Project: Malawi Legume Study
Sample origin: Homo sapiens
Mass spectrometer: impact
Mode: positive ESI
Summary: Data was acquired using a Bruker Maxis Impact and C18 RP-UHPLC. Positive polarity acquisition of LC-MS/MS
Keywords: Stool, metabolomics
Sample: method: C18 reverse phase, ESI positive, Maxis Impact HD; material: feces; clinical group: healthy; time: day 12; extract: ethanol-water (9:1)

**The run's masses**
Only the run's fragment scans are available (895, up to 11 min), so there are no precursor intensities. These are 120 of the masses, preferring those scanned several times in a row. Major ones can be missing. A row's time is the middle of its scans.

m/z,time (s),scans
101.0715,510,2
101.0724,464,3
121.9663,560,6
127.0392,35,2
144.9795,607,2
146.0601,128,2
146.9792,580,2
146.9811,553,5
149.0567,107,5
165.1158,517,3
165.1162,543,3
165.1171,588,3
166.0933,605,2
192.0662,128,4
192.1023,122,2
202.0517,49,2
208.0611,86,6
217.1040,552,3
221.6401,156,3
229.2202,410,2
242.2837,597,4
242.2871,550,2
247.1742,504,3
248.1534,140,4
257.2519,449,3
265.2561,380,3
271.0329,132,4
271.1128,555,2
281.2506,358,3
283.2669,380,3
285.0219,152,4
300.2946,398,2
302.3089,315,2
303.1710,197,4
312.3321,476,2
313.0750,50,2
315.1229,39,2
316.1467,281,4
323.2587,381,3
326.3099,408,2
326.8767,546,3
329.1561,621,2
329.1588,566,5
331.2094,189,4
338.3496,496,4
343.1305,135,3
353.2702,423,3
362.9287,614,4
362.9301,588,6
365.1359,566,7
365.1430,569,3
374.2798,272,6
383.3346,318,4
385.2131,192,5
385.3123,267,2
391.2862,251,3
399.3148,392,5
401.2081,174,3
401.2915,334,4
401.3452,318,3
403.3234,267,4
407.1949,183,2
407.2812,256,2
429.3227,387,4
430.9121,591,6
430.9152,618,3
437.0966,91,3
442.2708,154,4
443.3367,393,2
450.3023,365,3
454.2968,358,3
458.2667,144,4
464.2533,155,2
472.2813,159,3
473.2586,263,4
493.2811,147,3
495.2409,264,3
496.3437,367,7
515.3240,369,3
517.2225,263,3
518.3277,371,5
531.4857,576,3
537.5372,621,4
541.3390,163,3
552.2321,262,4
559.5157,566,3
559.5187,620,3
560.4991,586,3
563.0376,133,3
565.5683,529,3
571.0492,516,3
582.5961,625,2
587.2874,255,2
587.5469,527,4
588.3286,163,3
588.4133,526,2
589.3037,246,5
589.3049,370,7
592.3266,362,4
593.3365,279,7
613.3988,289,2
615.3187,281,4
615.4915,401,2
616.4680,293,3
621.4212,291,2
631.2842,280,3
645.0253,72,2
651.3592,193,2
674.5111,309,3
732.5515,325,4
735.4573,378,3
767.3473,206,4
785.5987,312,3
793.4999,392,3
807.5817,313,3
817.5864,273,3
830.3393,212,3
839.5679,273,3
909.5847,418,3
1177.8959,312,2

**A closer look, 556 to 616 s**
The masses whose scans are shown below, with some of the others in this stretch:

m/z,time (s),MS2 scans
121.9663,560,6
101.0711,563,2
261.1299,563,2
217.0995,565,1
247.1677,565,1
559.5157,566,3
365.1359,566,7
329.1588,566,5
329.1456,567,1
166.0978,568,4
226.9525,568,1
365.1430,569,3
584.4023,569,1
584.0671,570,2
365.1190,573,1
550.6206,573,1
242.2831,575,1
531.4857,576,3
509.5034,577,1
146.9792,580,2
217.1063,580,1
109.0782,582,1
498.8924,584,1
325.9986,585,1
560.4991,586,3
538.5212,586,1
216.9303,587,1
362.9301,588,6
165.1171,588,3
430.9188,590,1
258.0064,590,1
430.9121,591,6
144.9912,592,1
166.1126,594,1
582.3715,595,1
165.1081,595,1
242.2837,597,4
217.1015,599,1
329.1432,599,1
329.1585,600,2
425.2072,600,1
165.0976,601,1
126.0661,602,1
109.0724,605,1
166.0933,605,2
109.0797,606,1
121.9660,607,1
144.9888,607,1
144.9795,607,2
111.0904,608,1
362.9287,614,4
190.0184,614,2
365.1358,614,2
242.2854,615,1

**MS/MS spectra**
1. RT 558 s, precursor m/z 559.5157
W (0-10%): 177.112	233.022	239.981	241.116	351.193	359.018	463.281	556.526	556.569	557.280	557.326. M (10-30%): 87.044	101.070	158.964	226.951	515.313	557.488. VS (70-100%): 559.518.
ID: Fragments with one fitting formula: 101.070 C4H9N2O+, 87.044 C4H7O2+. Formula: undetermined. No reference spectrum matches.

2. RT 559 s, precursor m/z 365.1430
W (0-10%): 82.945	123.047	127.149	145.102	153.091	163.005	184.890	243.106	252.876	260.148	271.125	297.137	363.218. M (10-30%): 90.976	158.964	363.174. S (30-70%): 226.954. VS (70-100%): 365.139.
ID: Fragments with one fitting formula: 145.102 C11H13+, 127.149 C9H19+. Formula: undetermined. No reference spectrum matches.

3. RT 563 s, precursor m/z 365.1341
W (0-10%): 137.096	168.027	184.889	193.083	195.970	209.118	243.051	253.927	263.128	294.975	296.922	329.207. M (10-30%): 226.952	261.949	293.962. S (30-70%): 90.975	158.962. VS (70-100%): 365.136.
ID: Ion formula probably C20H22NaO5+. This scan alone may not settle the call. Some main peaks are unassigned, so the spectrum may be mixed.

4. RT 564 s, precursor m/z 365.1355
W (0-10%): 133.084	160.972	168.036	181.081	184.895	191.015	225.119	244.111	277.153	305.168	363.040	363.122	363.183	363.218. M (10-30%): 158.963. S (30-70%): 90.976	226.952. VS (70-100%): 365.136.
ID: Ion formula probably C20H22NaO5+. This scan alone may not settle the call.

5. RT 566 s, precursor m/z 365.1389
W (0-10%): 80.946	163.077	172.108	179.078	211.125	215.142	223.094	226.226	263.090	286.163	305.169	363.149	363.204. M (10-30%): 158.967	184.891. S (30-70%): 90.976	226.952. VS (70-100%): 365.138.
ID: Ion formula probably C20H22NaO5+. This scan alone may not settle the call.

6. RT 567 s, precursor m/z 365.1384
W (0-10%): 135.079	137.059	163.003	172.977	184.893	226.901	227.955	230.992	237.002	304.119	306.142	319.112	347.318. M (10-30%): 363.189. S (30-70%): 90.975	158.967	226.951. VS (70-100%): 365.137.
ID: Ion formula probably C20H22NaO5+. This scan alone may not settle the call. Some main peaks are unassigned, so the spectrum may be mixed.

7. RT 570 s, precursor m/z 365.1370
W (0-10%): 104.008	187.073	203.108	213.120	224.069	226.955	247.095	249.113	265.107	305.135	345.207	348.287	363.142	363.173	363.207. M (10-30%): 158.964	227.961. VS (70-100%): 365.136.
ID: Ion formula probably C20H22NaO5+. This scan alone may not settle the call.

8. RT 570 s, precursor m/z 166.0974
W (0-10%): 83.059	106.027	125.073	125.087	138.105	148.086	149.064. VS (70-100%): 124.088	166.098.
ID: C8H12N3O+; most likely C8H11N3O as [M+H]+. No structure assigned. This scan alone may not settle the call. Estimated probability 0.78.
Peak assignments:
124.088 C6H10N3+ loss of C2H2O
166.098 precursor

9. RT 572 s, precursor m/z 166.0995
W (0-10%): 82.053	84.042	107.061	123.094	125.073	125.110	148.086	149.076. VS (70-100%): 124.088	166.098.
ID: C8H12N3O+; most likely C8H11N3O as [M+H]+. No structure assigned. Estimated probability 0.81.
Peak assignments:
107.061 C6H7N2+ loss of C2H5NO
124.088 C6H10N3+ loss of C2H2O
148.086 C8H10N3+ loss of H2O
166.098 precursor
Candidates for C8H11N3O [M+H]+, with the chance of each:
CC(=O)Nc1ccc(C)c(N)n1 (in silico) 0.08
N-(2,4-diaminophenyl)acetamide, CC(=O)Nc1ccc(N)cc1N 0.08
CC(=O)Nc1nc(N)ccc1C (in silico) 0.04
CC(=O)Nc1cc(C)cc(N)n1 (in silico) 0.04
none of these 0.76

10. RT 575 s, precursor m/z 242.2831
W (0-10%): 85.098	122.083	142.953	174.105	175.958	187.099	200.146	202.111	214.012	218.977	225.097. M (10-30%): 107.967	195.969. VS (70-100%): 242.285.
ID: Ion formula probably C16H36N+. This scan alone may not settle the call.

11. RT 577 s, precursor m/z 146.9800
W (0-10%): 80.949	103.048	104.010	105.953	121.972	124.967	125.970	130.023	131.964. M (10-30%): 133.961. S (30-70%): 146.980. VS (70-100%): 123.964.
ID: Likely inorganic or metal-containing ion. Estimated probability 0.80.

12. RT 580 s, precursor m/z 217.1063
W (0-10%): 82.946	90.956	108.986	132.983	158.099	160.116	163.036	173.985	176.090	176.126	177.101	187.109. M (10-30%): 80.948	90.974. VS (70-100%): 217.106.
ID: Likely inorganic or metal-containing ion. This scan alone may not settle the call. Estimated probability 0.69.

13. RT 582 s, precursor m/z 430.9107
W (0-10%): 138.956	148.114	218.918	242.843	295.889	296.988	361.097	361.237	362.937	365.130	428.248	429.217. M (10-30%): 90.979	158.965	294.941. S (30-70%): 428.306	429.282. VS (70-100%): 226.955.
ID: Likely salt cluster ion. This scan alone may not settle the call. Estimated probability 0.73.

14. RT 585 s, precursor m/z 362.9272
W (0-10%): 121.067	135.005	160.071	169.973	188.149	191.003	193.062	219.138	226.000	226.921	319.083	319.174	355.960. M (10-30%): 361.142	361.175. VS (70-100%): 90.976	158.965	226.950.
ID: Likely salt cluster ion. Estimated probability 0.80.

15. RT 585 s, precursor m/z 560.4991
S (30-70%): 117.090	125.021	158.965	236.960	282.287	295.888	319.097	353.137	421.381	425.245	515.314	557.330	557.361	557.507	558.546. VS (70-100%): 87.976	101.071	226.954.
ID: Ion formula probably C36H66NO3+. This scan alone may not settle the call.

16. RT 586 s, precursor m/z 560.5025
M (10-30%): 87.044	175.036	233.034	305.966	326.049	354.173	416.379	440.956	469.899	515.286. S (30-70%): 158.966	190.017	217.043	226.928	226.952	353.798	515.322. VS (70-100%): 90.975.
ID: Ion formula probably C36H66NO3+. This scan alone may not settle the call.

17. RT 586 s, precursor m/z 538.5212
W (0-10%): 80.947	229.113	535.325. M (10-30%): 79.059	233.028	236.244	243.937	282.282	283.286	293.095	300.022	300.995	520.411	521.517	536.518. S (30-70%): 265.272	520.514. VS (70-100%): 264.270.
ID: Cer 18:1;O2/16:0, C34H67NO3, [M+H]+; ceramide by its class-specific fragments.
Peak assignments:
264.270 C18H34N+
282.282 C18H36NO+

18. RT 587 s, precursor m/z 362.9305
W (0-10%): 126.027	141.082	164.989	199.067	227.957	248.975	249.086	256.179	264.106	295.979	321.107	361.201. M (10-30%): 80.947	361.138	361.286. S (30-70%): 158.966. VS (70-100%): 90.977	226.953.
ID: Likely inorganic or metal-containing ion. Estimated probability 0.80.

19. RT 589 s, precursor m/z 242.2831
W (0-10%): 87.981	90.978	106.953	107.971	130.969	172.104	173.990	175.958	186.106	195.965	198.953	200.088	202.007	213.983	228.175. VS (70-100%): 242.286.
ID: Composition C16H36N+; not identified further. This scan alone may not settle the call.

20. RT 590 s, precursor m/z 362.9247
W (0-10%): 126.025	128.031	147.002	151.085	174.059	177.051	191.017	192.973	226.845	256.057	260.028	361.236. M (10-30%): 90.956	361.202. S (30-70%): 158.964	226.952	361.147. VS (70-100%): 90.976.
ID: Likely salt cluster ion. Estimated probability 0.80.

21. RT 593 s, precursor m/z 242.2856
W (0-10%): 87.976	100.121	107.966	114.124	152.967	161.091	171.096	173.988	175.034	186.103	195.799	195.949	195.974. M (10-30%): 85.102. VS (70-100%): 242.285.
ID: Ion formula probably C16H36N+.

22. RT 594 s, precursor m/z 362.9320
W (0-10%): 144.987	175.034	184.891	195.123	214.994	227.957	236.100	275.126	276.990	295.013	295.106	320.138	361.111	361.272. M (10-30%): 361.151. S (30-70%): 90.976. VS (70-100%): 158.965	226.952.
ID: Likely inorganic or metal-containing ion. Estimated probability 0.80.

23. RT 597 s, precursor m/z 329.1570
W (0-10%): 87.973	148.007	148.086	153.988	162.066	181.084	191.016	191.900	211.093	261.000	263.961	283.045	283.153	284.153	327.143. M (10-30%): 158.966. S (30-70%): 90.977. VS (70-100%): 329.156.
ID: Losses from the precursor: CH2O2 to 283.153. Formula: undetermined. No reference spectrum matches.

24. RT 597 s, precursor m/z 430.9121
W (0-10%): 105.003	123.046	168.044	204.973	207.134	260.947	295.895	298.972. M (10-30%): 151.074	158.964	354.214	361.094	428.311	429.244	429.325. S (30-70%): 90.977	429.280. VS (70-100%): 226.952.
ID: Likely salt cluster ion. This scan alone may not settle the call. Estimated probability 0.75.

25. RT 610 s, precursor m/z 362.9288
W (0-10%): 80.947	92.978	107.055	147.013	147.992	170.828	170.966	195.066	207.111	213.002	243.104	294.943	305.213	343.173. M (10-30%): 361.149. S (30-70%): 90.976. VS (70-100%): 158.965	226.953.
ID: Likely salt cluster ion. Estimated probability 0.80.

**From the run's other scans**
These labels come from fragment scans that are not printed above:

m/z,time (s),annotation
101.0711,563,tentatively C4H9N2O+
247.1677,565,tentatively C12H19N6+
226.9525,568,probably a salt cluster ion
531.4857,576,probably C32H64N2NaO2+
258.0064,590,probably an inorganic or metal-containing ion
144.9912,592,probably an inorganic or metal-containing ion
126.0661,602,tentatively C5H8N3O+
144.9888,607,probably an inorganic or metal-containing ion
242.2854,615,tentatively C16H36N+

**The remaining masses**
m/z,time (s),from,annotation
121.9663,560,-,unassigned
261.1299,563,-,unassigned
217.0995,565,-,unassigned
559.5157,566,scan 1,unassigned
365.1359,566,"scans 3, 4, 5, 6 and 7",tentatively C20H22NaO5+ (the spectrum may be mixed)
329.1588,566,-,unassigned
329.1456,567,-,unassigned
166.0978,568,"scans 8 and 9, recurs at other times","probably C8H11N3O [M+H]+ (perhaps background, or a peak's tail)"
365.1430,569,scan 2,unassigned
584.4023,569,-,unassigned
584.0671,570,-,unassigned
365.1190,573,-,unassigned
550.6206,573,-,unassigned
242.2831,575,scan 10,tentatively C16H36N+
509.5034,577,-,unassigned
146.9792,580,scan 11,probably an inorganic or metal-containing ion
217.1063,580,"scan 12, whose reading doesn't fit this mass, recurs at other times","unassigned (perhaps background, or a peak's tail)"
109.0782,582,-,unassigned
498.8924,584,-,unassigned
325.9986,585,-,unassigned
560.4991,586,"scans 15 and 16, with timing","tentatively C36H66NO3+, though it may just be [M+Na]+ of the molecule that gives 538.5212 (Cer 18:1;O2/16:0)"
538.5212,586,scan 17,"Cer 18:1;O2/16:0, C34H67NO3 [M+H]+"
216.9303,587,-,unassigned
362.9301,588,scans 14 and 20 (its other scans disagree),probably a salt cluster ion
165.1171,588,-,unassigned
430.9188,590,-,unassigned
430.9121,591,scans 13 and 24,probably a salt cluster ion
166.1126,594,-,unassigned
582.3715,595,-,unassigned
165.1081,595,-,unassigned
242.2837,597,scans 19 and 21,probably C16H36N+
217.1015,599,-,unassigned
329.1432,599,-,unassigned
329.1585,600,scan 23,unassigned
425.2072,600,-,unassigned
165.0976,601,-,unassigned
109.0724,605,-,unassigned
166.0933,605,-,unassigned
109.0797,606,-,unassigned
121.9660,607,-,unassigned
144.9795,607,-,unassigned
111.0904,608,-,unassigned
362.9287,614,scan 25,probably a salt cluster ion
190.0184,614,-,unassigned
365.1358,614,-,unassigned